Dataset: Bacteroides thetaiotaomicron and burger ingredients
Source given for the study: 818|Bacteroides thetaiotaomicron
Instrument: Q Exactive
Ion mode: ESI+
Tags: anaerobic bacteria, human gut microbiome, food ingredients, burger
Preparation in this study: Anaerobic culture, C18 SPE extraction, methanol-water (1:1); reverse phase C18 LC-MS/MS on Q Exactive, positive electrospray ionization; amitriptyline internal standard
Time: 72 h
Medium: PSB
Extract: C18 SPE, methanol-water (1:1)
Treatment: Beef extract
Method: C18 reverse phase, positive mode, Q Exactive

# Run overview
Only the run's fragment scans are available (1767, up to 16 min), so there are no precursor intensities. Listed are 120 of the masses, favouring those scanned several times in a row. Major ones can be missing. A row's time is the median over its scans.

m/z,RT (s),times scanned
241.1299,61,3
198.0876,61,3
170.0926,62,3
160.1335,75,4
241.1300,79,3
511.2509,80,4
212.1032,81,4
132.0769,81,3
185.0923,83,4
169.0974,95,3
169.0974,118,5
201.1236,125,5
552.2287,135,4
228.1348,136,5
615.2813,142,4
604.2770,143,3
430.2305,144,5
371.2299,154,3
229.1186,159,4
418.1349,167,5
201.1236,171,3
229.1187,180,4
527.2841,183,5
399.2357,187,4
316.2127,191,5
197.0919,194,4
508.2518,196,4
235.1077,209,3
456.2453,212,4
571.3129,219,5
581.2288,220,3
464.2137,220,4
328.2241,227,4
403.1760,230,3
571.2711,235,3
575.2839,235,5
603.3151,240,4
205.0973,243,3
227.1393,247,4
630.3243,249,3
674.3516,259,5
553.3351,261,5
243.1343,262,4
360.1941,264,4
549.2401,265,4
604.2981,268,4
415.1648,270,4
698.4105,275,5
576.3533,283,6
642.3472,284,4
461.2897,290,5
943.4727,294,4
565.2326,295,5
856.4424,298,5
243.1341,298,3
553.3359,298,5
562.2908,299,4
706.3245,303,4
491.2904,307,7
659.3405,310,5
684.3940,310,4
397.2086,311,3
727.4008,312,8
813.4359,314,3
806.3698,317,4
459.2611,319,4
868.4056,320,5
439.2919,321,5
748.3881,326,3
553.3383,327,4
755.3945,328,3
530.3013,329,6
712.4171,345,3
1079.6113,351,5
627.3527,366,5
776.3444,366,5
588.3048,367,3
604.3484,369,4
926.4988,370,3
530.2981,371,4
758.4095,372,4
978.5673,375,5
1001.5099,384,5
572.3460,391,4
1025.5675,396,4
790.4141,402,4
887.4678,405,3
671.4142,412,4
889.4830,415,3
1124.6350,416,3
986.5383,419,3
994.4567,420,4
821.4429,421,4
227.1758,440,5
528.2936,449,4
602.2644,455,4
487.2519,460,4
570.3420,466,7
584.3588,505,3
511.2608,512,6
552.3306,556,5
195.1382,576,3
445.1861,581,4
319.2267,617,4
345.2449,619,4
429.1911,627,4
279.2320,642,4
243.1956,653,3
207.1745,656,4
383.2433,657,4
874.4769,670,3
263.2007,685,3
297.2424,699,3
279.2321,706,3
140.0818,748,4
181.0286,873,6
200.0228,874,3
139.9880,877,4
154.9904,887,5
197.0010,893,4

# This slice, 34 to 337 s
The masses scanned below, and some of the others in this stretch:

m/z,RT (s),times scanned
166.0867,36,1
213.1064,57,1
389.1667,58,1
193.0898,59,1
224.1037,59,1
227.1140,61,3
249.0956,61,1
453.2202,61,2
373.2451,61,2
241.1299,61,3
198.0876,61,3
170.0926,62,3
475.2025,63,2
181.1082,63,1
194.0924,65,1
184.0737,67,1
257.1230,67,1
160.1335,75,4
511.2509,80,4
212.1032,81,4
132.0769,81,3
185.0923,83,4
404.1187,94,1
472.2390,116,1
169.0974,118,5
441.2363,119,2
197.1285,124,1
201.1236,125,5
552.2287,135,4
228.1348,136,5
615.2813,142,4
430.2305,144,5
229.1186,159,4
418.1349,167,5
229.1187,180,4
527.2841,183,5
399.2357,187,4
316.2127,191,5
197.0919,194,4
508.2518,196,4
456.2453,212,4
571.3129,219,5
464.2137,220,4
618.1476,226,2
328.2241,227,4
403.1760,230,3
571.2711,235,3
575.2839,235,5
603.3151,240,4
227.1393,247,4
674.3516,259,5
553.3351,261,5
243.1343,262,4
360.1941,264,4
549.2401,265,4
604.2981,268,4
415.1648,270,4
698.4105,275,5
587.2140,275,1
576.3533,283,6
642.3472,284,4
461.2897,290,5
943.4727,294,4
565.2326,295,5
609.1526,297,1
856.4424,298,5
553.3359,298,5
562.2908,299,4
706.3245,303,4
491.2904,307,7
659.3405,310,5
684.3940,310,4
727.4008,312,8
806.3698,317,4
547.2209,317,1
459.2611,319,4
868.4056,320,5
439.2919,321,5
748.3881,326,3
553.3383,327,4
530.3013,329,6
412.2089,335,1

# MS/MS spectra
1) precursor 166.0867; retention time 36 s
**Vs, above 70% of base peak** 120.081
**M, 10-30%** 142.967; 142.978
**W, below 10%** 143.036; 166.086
Neutral losses: CH2O2 to 120.081. Ion formula C9H12NO2+; adduct and structure open. This scan alone may not settle the call.

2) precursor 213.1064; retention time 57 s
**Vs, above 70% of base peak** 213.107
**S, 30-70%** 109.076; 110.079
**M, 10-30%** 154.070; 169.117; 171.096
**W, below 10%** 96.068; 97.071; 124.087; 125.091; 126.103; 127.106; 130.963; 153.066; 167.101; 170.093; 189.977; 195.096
Neutral losses: H2O to 195.096, C2H2O to 171.096, CO2 to 169.117. Ion formula C9H14N3O3+; adduct and structure open. The selected precursor is its M+1 isotope peak.

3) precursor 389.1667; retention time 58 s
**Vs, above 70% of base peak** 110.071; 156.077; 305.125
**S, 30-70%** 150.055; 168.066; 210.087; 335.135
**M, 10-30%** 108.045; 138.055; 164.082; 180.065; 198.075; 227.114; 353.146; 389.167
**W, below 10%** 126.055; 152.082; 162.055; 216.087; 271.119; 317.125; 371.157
Likely formula C15H24N4O8 ([M+H]+, ion C15H25N4O8+).
Chance of each structure for C15H24N4O8 [M+H]+: O=C(CCNCC(=O)C(O)C(O)C(O)CO)NC(Cc1cnc[nH]1)C(=O)O (in silico) (0.17) | O=C(CCNCC1(O)OC(CO)C(O)C1O)NC(Cc1cnc[nH]1)C(=O)O (in silico) (0.03) | not listed (0.80)

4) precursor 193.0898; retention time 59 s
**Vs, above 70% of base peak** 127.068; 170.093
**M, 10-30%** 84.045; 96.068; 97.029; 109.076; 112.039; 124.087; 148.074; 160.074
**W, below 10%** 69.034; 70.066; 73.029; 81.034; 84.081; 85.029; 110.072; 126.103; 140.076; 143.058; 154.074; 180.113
Low-mass fragments fit 73.029 C3H5O2+. No confident formula. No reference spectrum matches.

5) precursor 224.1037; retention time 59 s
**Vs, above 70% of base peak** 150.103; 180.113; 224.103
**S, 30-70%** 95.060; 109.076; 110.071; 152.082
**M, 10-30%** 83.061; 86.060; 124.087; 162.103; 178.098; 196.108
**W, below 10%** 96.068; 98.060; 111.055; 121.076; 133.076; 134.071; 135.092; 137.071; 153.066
Ion formula C10H14N3O3+; adduct and structure open.

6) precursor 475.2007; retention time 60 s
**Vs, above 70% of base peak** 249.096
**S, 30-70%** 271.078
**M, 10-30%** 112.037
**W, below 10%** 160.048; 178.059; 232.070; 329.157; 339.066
[2M+Na]+ of C9H14N4O3; best candidate, uncertain: Carnosine, NCCC(=O)NC(Cc1cnc[nH]1)C(=O)O. This ion alone may not settle the call.

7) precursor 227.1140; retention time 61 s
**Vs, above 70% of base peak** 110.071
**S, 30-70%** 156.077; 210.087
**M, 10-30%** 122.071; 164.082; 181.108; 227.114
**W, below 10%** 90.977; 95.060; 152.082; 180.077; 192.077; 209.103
Comes out with scan 6, and the two masses fit one molecule, C9H14N4O3, as [2M+Na]+ there and [M+H]+ here. Neutral formula C9H14N4O3 ([M+H]+); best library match Carnosine, SMILES NCCC(=O)NC(Cc1c[nH]cn1)C(=O)O.

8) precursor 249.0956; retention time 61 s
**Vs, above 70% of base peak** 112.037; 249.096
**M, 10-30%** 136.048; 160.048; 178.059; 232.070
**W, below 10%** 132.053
Elutes with scan 7, and together they fit one molecule, C9H14N4O3, as [M+H]+ there and [M+Na]+ here. C9H14N4O3, seen as [M+Na]+. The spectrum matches Carnosine, NCCC(=O)NC(Cc1c[nH]cn1)C(=O)O (MSI level 2).

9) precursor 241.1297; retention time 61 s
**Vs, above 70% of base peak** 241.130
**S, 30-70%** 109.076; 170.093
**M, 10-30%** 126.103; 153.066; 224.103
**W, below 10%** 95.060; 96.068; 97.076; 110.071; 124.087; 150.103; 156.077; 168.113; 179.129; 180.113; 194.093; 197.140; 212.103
Neutral formula C10H16N4O3 ([M+H]+); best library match Anserine, SMILES Cn1cncc1CC(NC(=O)CCN)C(=O)O.

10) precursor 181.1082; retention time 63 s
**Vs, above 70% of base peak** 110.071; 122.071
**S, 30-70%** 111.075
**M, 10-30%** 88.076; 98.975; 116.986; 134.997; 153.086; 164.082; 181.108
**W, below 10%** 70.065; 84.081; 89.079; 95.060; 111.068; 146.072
Ion formula C8H13N4O+; adduct and structure open. Possibly formed in the source.

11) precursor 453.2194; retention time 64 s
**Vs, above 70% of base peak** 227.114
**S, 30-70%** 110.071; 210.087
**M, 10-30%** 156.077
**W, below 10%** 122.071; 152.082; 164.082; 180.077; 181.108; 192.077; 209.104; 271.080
Elutes with scan 7, and together they fit one molecule, C9H14N4O3, as [M+H]+ there and [2M+H]+ here. So this ion is probably C18H29N8O6+.

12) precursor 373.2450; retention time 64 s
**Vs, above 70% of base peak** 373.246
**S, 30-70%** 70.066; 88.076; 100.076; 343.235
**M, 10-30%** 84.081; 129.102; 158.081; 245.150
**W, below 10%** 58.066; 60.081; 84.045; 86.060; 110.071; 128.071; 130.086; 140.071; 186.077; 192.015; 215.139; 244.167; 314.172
Ion formula C17H33N4O5+; adduct and structure open.

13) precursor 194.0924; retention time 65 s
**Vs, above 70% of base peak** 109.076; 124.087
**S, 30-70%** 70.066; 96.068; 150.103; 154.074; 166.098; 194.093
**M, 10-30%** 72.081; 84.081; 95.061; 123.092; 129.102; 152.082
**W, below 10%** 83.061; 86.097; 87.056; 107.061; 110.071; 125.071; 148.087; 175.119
Tentative composition C9H12N3O2+.

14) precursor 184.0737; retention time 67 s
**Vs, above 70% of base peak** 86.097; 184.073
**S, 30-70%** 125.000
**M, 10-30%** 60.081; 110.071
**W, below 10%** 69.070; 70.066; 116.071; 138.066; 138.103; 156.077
Formula C5H15NO4P, ion [M]+. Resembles Phosphocholine (C[N+](C)(C)CCOP(=O)(O)O) but not peak for peak; possibly an isomer.

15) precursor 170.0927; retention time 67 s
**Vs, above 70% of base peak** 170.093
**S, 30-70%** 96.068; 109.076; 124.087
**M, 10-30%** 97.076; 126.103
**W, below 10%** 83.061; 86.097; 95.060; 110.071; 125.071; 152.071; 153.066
Ion formula C7H12N3O2+; adduct and structure open. Likely class: Carboxylic acids and derivatives. Possibly formed in the source.

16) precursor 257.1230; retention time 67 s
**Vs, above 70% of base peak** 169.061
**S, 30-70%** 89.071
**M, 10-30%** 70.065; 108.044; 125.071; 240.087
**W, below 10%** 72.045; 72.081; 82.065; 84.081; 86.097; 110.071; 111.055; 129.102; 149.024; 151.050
Low-mass fragments fit 169.061 C7H9N2O3+, 125.071 C6H9N2O+, 108.044 C6H6NO+, 89.071 C3H9N2O+, 70.065 C4H8N+. No confident formula. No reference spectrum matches.

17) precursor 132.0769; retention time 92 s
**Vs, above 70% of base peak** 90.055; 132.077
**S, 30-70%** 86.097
[M+H]+ of C4H9N3O2, probably Creatine, CN(CC(=O)O)C(=N)N. Likely class: Carboxylic acids and derivatives.
Chance of each structure for C4H9N3O2 [M+H]+: Creatine, CN(CC(=O)O)C(=N)N (0.73) | not listed (0.27)

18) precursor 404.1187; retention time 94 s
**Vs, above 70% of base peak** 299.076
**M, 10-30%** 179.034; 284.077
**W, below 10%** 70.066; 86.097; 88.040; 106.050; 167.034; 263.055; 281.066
Ion formula C16H22NO11+; adduct and structure open.

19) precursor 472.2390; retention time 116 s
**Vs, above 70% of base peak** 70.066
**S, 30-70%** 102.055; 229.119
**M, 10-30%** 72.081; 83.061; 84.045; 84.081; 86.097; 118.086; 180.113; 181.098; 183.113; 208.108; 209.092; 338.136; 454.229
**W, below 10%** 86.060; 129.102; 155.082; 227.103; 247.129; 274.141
Likely formula C20H33N5O8 ([M+H]+, ion C20H34N5O8+).
Chance of each structure for C20H33N5O8 [M+H]+: CC(C)C(NC(=O)C(CCC(=O)O)NC(=O)C1CCCN1C(=O)C(N)CCC(N)=O)C(=O)O (in silico) (0.12) | not listed (0.88)

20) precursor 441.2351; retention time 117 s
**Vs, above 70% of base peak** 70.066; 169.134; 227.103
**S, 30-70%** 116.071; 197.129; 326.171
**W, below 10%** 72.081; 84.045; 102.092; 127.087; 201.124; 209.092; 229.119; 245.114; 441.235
Likely formula C20H32N4O7 ([M+H]+, ion C20H33N4O7+). Likely class: Polypeptides.
Chance of each structure for C20H32N4O7 [M+H]+: CC(C)C(NC(=O)C1CCCN1)C(=O)NC(CCC(=O)O)C(=O)N1CCCC1C(=O)O (in silico) (0.22) | not listed (0.78)

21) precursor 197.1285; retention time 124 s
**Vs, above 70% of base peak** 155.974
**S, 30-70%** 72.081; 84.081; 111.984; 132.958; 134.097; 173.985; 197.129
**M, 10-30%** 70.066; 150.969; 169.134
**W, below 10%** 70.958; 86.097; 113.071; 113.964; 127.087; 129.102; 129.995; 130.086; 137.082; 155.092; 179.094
Neutral losses: CO to 169.134. Ion formula C10H17N2O2+; adduct and structure open. This ion alone may not settle the call. Much of the strong signal is not assigned to this ion.

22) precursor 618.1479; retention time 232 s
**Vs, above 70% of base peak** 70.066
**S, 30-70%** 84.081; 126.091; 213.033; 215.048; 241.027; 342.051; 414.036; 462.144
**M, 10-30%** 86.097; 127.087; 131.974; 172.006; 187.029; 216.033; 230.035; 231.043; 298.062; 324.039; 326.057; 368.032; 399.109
Low-mass fragments fit 127.087 C6H11N2O+, 126.091 C7H12NO+, 86.097 C5H12N+, 84.081 C5H10N+, 70.066 C4H8N+. Possible markers: 84.081 (lysine or pipecolate immonium), 70.066 (proline immonium). No confident formula. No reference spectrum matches.

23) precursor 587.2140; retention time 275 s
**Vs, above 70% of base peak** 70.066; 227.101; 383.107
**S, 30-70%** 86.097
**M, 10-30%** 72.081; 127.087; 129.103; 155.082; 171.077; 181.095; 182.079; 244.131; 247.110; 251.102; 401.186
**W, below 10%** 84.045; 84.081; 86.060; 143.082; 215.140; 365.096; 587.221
Low-mass fragments fit 171.077 C7H11N2O3+, 155.082 C7H11N2O2+, 127.087 C6H11N2O+, 86.097 C5H12N+, 70.066 C4H8N+. Possible markers: 86.097 (leucine or isoleucine immonium), 70.066 (proline immonium). No confident formula. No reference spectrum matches.

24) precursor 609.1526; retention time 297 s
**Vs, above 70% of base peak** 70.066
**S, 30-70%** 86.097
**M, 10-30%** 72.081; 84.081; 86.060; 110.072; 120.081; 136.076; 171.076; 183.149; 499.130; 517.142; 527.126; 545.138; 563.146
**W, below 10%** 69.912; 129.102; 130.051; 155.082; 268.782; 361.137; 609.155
Neutral losses: CH2O2 to 563.146, CH2O2 + H2O to 545.138. Low-mass fragments fit 120.081 C8H10N+, 86.097 C5H12N+, 86.060 C4H8NO+, 84.081 C5H10N+, 70.066 C4H8N+. Possible markers: 120.081 (phenylalanine immonium), 86.097 (leucine or isoleucine immonium), 84.081 (lysine or pipecolate immonium). Tentative formulas, best first: C21H29N4O17+, score 0.17. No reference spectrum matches.

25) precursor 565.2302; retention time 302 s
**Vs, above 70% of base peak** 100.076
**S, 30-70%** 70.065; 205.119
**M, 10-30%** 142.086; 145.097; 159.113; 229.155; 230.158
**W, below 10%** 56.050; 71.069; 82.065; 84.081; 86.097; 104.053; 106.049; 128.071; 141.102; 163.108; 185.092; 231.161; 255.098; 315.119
Low-mass fragments fit 159.113 C7H15N2O2+, 145.097 C6H13N2O2+, 142.086 C7H12NO2+, 100.076 C5H10NO+, 70.065 C4H8N+. Possible markers: 70.065 (proline immonium). No confident formula. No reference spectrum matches.

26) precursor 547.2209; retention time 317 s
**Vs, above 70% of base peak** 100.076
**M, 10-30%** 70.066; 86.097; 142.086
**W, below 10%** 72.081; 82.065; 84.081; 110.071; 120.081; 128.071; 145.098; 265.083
Low-mass fragments fit 142.086 C7H12NO2+, 128.071 C6H10NO2+, 100.076 C5H10NO+, 86.097 C5H12N+, 70.066 C4H8N+. Possible markers: 70.066 (proline immonium). No confident formula. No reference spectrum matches.

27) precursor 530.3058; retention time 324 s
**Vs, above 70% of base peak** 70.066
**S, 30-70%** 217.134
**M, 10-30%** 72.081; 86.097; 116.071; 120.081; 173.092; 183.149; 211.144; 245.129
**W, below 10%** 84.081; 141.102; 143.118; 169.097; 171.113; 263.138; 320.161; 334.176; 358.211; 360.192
Low-mass fragments fit 173.092 C7H13N2O3+, 116.071 C5H10NO2+, 86.097 C5H12N+, 72.081 C4H10N+, 70.066 C4H8N+. Possible markers: 86.097 (leucine or isoleucine immonium), 70.066 (proline immonium). Tentative formulas, best first: C29H44N3O4S+, score 0.10. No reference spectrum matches.

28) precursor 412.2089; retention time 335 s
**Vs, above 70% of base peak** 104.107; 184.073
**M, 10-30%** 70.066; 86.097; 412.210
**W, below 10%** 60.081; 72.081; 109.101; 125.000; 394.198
Tentatively the lipid LPC 9:1;O (C17H34NO8P, [M+H]+).

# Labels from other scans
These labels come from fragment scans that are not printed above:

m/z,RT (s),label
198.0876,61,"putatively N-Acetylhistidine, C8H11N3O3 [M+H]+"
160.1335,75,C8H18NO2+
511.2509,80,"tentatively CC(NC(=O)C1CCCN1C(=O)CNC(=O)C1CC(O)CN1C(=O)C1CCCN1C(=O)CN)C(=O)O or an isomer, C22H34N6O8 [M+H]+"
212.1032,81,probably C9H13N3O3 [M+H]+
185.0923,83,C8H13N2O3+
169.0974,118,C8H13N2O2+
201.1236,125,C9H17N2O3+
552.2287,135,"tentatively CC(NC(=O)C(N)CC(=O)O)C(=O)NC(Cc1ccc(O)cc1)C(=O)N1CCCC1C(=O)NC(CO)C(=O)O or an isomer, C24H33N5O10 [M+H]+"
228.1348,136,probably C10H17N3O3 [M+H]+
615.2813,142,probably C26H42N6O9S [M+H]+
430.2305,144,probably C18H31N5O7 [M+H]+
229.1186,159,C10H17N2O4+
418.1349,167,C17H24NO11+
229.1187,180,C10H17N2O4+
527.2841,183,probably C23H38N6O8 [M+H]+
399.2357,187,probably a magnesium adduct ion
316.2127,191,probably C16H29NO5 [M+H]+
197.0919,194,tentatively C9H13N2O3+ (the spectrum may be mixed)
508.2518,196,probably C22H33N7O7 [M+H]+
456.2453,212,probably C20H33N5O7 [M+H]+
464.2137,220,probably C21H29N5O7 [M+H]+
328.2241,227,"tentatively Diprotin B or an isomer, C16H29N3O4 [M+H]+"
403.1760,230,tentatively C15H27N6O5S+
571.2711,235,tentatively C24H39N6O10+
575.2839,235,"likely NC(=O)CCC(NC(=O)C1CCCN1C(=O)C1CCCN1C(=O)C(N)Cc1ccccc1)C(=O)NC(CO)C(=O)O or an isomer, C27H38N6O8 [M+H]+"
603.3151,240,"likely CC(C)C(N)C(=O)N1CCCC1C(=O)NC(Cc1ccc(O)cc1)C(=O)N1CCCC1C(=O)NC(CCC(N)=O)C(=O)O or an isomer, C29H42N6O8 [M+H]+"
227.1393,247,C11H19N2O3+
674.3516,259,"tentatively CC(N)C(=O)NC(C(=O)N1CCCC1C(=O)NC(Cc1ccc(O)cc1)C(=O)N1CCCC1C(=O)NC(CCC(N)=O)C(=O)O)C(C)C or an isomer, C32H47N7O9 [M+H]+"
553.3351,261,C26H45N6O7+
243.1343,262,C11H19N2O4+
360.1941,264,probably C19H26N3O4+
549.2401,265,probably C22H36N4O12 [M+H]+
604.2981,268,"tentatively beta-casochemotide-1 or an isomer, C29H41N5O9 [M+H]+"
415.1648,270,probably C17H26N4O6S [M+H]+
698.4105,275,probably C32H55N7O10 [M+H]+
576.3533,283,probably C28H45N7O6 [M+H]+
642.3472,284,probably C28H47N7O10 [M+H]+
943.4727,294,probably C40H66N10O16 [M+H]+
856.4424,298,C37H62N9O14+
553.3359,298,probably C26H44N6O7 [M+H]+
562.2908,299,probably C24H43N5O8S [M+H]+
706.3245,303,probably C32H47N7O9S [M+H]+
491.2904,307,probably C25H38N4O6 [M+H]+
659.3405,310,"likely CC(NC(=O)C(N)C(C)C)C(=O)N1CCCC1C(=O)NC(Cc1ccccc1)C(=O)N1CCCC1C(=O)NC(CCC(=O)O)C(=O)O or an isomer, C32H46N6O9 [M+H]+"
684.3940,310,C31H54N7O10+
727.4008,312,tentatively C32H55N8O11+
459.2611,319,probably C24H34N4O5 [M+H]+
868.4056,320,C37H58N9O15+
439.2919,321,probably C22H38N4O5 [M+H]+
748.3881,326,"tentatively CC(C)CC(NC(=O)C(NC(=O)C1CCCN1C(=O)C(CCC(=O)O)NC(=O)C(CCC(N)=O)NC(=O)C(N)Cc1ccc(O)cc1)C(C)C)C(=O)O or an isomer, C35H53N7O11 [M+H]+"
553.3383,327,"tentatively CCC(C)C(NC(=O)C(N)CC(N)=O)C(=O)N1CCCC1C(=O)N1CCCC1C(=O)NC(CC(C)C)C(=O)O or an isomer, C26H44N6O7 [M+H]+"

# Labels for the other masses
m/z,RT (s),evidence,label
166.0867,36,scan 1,probably C9H12NO2+
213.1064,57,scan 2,perhaps an isotope peak of C9H14N3O3+
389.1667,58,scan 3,probably C15H24N4O8 [M+H]+
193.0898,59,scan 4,no label
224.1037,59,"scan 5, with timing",probably [M+H-NH3]+ of the molecule that gives 241.1299 (putatively Anserine)
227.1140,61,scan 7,"putatively Carnosine, C9H14N4O3 [M+H]+"
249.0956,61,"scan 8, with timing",probably [M+Na]+ of the molecule that gives 227.1140 (putatively Carnosine)
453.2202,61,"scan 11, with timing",probably [2M+H]+ of the molecule that gives 227.1140 (putatively Carnosine)
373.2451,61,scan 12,C17H33N4O5+
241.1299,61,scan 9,"putatively Anserine, C10H16N4O3 [M+H]+"
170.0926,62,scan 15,C7H12N3O2+
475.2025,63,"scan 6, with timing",probably [2M+Na]+ of the molecule that gives 227.1140 (putatively Carnosine)
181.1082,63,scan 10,probably C8H13N4O+
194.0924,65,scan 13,tentatively C9H12N3O2+
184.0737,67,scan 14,"tentatively Phosphocholine or an isomer, C5H15NO4P [M]+"
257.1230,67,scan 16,no label
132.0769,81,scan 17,"likely Creatine, C4H9N3O2 [M+H]+"
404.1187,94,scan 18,C16H22NO11+
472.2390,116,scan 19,probably C20H33N5O8 [M+H]+
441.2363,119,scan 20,probably C20H32N4O7 [M+H]+
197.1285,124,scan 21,probably C10H17N2O2+ (the spectrum may be mixed)
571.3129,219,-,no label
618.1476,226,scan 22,no label
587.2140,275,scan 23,no label
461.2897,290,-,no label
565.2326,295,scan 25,no label
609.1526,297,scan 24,no label
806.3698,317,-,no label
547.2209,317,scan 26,no label
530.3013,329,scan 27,no label
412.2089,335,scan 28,"tentatively LPC 9:1;O, C17H34NO8P [M+H]+"

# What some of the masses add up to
- At 61 s, 4 masses probably come from one molecule, putatively Carnosine (C9H14N4O3): 227.1140 [M+H]+, 249.0956 [M+Na]+, 453.2202 [2M+H]+ and 475.2025 [2M+Na]+.
- At 61 s, 2 masses probably come from one molecule, putatively Anserine (C10H16N4O3): 241.1299 [M+H]+ and 224.1037 [M+H-NH3]+.